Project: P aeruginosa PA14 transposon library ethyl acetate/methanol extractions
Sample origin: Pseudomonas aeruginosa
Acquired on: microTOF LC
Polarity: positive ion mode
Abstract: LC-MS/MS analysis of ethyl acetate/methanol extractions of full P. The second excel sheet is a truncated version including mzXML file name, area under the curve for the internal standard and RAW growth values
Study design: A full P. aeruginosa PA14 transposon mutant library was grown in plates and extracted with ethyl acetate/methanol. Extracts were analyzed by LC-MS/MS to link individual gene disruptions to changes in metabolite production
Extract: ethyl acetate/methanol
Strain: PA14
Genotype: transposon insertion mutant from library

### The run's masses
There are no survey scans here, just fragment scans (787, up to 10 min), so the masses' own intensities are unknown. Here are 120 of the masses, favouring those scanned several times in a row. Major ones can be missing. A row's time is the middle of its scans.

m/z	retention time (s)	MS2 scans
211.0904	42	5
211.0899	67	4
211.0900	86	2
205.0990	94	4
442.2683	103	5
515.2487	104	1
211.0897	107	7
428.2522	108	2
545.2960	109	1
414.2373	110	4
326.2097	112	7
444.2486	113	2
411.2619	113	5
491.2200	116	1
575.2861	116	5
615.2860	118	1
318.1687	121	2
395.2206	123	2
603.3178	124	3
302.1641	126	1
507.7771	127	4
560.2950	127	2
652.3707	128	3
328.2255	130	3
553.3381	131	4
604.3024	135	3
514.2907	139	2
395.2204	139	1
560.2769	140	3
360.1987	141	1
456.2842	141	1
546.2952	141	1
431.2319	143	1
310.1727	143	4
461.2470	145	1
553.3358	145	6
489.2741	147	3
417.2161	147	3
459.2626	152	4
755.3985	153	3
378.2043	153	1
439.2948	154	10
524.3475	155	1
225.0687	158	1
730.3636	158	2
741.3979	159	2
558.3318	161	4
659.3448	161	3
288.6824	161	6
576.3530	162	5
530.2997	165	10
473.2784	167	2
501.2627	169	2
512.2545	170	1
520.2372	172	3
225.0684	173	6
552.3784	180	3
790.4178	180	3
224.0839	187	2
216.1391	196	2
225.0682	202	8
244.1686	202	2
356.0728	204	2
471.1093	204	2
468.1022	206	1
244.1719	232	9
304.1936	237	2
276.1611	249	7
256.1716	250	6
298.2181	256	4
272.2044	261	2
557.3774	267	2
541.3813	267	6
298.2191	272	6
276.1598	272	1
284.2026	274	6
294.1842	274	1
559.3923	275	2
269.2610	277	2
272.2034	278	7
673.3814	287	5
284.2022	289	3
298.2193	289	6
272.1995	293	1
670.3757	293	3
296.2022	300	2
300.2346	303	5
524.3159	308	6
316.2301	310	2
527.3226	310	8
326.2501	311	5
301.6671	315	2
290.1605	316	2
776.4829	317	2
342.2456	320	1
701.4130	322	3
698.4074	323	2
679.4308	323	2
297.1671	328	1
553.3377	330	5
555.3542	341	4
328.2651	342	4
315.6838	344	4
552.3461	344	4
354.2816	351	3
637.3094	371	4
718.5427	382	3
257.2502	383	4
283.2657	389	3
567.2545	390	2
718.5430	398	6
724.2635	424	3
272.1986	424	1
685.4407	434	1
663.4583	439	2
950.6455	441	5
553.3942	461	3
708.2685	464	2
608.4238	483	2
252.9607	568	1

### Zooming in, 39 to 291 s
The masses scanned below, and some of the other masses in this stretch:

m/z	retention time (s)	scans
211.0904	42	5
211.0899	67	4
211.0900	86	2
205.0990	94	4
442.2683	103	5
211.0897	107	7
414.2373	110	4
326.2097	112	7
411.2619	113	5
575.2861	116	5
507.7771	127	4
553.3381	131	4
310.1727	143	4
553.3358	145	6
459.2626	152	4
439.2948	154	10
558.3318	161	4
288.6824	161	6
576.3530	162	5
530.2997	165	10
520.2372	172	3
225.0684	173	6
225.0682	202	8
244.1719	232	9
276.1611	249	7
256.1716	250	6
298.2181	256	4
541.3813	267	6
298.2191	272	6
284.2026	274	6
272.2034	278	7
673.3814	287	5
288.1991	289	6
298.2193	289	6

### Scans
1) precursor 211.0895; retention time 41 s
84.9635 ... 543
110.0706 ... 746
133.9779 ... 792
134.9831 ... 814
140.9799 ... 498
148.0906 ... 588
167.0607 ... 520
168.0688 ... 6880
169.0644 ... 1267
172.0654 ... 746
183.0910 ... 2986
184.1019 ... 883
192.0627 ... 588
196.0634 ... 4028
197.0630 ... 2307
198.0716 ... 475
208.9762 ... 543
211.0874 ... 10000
Assigned ions: 183.0910 C12H11N2+, 169.0644 C12H9O+, 167.0607 C11H7N2+. [M+H]+ of C13H10N2O; best candidate, uncertain: Pyocyanin, C[n+]1c2ccccc2nc2c([O-])cccc21. Estimated probability 0.58.
Chance of each structure: Pyocyanin, C[n+]1c2ccccc2nc2c([O-])cccc21 as [M+H]+ 0.58 | C[n+]1c2ccccc2nc2cc(O)ccc21 as [M]+ 0.08 | other 0.34

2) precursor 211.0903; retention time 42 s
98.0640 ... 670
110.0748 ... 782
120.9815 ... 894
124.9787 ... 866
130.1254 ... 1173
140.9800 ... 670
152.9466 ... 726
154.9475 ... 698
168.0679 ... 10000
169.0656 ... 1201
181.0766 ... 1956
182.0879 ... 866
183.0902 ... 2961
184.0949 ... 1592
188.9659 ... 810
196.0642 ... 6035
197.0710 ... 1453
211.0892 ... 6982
Peaks explained: 197.0710 C12H9N2O+, 183.0902 C12H11N2+, 181.0766 C12H9N2+, 169.0656 C12H9O+. Likely Pyocyanin, C[n+]1c2ccccc2nc2c([O-])cccc21 (C13H10N2O, [M+H]+). Estimated probability 0.86. Class: Diazanaphthalenes.
Chance of each structure for C13H10N2O [M+H]+: Pyocyanin, C[n+]1c2ccccc2nc2c([O-])cccc21 0.86 | other 0.14

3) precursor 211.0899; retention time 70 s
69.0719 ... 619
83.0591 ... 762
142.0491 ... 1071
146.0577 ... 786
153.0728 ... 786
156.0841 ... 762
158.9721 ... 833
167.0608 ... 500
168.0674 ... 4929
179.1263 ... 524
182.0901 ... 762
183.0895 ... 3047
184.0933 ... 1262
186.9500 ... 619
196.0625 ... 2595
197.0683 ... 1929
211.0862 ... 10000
Peaks explained: 183.0895 C12H11N2+, 167.0608 C11H7N2+. Likely Pyocyanin, C[n+]1c2ccccc2nc2c([O-])cccc21 (C13H10N2O, [M+H]+). Estimated probability 0.71.
Chance of each structure: Pyocyanin, C[n+]1c2ccccc2nc2c([O-])cccc21 as [M+H]+ 0.71 | C[n+]1c2ccccc2nc2cc(O)ccc21 as [M]+ 0.09 | other 0.20

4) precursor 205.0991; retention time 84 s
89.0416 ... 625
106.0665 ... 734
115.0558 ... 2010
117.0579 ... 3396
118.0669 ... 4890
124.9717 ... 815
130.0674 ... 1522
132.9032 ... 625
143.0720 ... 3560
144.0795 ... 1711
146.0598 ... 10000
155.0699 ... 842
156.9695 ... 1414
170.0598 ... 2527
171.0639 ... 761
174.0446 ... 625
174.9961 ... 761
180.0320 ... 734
[M+H]+ of C11H12N2O2; best candidate, uncertain: Tryptophan, NC(Cc1c[nH]c2ccccc12)C(=O)O. A better scan would help confirm this. Estimated probability 0.64.
Chance of each structure for C11H12N2O2 [M+H]+: Tryptophan, NC(Cc1c[nH]c2ccccc12)C(=O)O 0.64 | other 0.36

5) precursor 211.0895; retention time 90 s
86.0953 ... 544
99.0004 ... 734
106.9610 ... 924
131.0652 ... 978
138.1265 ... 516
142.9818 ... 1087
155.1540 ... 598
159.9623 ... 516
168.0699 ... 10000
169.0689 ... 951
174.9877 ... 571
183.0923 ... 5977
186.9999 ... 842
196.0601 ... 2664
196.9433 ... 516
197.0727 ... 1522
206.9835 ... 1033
Ion formula probably C13H11N2O+. A better scan would help confirm this. Estimated probability 0.51.
Chance of each structure for C13H10N2O [M+H]+: Pyocyanin, C[n+]1c2ccccc2nc2c([O-])cccc21 0.41 | other 0.59

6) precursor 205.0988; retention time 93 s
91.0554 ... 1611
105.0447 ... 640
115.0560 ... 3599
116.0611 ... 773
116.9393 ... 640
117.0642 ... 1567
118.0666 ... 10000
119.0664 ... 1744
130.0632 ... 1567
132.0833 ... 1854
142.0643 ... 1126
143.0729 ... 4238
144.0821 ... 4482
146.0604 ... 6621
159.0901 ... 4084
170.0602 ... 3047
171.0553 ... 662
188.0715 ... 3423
Fragment formulas: 146.0604 C9H8NO+, 118.0666 C8H8N+. [M+H]+ of C11H12N2O2; best candidate, uncertain: Tryptophan, NC(Cc1c[nH]c2ccccc12)C(=O)O. Estimated probability 0.69.
Chance of each structure for C11H12N2O2 [M+H]+: Tryptophan, NC(Cc1c[nH]c2ccccc12)C(=O)O 0.69 | other 0.31

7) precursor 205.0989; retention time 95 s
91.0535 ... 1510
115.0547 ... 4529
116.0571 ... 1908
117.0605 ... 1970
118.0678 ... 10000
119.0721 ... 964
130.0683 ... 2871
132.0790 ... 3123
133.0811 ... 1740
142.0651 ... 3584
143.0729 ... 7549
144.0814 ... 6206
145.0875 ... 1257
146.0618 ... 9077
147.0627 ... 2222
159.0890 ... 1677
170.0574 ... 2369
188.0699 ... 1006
Fragment formulas: 146.0618 C9H8NO+, 144.0814 C10H10N+, 115.0547 C9H7+. Likely Tryptophan, NC(Cc1c[nH]c2ccccc12)C(=O)O (C11H12N2O2, [M+H]+). Estimated probability 0.71.
Chance of each structure for C11H12N2O2 [M+H]+: Tryptophan, NC(Cc1c[nH]c2ccccc12)C(=O)O 0.71 | other 0.29

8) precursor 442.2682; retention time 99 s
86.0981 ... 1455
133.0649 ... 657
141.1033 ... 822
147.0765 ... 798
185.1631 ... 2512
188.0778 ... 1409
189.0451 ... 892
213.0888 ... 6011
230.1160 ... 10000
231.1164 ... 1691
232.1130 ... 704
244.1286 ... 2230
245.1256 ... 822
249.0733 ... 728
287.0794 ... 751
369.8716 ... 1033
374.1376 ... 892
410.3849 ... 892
Likely formula C20H35N5O6 ([M+H]+, ion C20H36N5O6+). A better scan would help confirm this. Estimated probability 0.80.

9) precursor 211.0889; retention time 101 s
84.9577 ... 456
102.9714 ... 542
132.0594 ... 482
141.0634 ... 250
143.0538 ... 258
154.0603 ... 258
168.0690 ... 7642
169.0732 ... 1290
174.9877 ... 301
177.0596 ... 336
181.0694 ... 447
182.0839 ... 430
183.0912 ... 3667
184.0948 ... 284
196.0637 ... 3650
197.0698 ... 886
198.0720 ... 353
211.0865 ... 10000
Likely Pyocyanin, C[n+]1c2ccccc2nc2c([O-])cccc21 (C13H10N2O, [M+H]+). Estimated probability 0.88. Class: Diazanaphthalenes.
Chance of each structure for C13H10N2O [M+H]+: Pyocyanin, C[n+]1c2ccccc2nc2c([O-])cccc21 0.88 | other 0.12

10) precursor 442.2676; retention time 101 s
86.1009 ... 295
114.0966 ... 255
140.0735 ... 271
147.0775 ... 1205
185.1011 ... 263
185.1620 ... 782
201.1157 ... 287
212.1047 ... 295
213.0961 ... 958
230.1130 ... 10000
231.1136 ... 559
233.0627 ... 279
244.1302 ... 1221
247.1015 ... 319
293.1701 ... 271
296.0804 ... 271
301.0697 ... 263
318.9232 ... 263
Likely formula C20H35N5O6 ([M+H]+, ion C20H36N5O6+). A better scan would help confirm this. Estimated probability 0.72.
Chance of each structure for C20H35N5O6 [M+H]+: CCC(C)C(N)C(=O)NC(C(=O)N1CCCC1C(=O)NC(CC(N)=O)C(=O)O)C(C)C (in silico) 0.08 | CC(C)CC(N)C(=O)NC(C(=O)N1CCCC1C(=O)NC(CC(N)=O)C(=O)O)C(C)C (in silico) 0.04 | other 0.88

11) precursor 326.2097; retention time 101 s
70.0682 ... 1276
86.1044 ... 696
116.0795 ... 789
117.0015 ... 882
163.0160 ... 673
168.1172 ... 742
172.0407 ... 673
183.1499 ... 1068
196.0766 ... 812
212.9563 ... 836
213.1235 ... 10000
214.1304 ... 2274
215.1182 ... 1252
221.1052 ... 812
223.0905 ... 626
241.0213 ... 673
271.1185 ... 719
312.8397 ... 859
Fragments: 215.1182 C13H15N2O+, 213.1235 C10H17N2O3+. Ion formula probably C16H28N3O4+. Estimated probability 0.58.
Chance of each structure for C16H27N3O4 [M+H]+: Ile-Pro-Pro, CCC(C)C(N)C(=O)N1CCCC1C(=O)N1CCCC1C(=O)O 0.38 | Leu-Pro-Pro, CC(C)CC(N)C(=O)N1CCCC1C(=O)N1CCCC1C(=O)O 0.13 | other 0.49

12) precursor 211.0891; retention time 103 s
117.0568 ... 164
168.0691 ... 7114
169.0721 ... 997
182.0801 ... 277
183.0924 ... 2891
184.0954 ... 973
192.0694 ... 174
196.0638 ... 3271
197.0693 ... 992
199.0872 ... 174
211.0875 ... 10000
Likely Pyocyanin, C[n+]1c2ccccc2nc2c([O-])cccc21 (C13H10N2O, [M+H]+). Estimated probability 0.90.
Chance of each structure for C13H10N2O [M+H]+: Pyocyanin, C[n+]1c2ccccc2nc2c([O-])cccc21 0.90 | other 0.10

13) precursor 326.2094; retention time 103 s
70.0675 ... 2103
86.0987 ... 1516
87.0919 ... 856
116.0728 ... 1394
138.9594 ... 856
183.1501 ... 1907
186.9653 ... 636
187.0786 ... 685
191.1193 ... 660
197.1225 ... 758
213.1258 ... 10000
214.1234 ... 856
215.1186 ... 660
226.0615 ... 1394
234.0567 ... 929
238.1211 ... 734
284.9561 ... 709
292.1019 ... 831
Peaks explained: 214.1234 C14H16NO+, 183.1501 C10H19N2O+, 87.0919 C4H11N2+. Ion formula probably C16H28N3O4+. Estimated probability 0.61.
Chance of each structure for C16H27N3O4 [M+H]+: Ile-Pro-Pro, CCC(C)C(N)C(=O)N1CCCC1C(=O)N1CCCC1C(=O)O 0.33 | Leu-Pro-Pro, CC(C)CC(N)C(=O)N1CCCC1C(=O)N1CCCC1C(=O)O 0.21 | other 0.46

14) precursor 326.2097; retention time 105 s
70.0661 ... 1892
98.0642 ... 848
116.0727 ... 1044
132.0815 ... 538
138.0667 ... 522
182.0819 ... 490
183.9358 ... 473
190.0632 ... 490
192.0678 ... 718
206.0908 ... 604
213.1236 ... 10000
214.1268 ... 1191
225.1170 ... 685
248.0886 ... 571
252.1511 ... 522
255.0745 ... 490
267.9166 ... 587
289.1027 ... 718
Assigned product ions: 213.1236 C10H17N2O3+, 182.0819 C9H12NO3+, 138.0667 C6H8N3O+, 132.0815 C9H10N+, 70.0661 C4H8N+. Ion formula probably C16H28N3O4+. Estimated probability 0.58.
Chance of each structure for C16H27N3O4 [M+H]+: Ile-Pro-Pro, CCC(C)C(N)C(=O)N1CCCC1C(=O)N1CCCC1C(=O)O 0.38 | Leu-Pro-Pro, CC(C)CC(N)C(=O)N1CCCC1C(=O)N1CCCC1C(=O)O 0.14 | other 0.48

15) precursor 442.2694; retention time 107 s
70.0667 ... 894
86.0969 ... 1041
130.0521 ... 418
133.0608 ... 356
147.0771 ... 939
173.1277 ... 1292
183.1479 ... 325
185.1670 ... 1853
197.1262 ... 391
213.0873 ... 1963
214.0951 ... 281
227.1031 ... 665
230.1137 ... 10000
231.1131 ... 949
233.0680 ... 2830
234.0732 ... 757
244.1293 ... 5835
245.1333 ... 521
Peaks explained: 244.1293 C10H18N3O4+, 233.0680 C10H9N4O3+, 230.1137 C9H16N3O4+, 213.0873 C9H13N2O4+. Likely formula C20H35N5O6 ([M+H]+, ion C20H36N5O6+). Estimated probability 0.84.
Chance of each structure for C20H35N5O6 [M+H]+: CCC(C)C(N)C(=O)NC(C(=O)N1CCCC1C(=O)NC(CC(N)=O)C(=O)O)C(C)C (in silico) 0.06 | CC(C)CC(N)C(=O)NC(C(=O)N1CCCC1C(=O)NC(CC(N)=O)C(=O)O)C(C)C (in silico) 0.04 | other 0.90

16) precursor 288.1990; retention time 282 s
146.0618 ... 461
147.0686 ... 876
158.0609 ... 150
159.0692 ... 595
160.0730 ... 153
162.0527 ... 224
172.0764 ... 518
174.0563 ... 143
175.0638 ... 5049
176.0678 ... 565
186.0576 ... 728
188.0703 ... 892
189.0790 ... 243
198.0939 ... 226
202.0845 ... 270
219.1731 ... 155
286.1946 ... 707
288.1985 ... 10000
Assigned product ions: 188.0703 C11H10NO2+, 172.0764 C11H10NO+. Ion formula probably C18H26NO2+. Estimated probability 0.64.

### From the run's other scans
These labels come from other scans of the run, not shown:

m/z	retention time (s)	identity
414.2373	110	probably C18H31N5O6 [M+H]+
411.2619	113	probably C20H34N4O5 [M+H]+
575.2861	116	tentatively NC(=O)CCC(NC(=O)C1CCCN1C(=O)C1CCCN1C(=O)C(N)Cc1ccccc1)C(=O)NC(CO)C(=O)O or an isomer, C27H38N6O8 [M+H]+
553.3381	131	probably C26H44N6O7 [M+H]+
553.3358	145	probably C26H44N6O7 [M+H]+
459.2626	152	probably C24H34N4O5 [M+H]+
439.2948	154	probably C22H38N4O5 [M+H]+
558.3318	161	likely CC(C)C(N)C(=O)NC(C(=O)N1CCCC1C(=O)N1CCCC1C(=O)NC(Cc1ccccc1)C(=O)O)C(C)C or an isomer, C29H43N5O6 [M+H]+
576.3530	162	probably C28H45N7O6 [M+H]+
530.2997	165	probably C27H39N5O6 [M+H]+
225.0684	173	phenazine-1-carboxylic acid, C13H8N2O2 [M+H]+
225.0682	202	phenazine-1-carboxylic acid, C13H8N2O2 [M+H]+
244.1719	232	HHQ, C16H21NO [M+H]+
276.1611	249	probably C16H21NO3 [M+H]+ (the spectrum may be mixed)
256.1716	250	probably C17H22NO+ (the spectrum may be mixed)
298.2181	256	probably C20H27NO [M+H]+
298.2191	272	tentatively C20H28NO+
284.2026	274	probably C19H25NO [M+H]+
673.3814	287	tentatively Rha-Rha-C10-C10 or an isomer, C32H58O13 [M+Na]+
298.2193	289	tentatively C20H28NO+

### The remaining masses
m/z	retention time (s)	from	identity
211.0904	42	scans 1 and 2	likely Pyocyanin, C13H10N2O [M+H]+
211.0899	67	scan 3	likely Pyocyanin, C13H10N2O [M+H]+
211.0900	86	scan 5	tentatively C13H11N2O+
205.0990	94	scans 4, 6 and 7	likely Tryptophan, C11H12N2O2 [M+H]+
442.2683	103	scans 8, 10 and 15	probably C20H35N5O6 [M+H]+
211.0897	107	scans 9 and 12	likely Pyocyanin, C13H10N2O [M+H]+
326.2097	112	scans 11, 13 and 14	tentatively C16H28N3O4+
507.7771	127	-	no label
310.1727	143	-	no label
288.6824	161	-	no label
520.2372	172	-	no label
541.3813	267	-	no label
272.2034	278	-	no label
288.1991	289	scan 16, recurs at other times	tentatively C18H26NO2+ (perhaps background, or a peak's tail)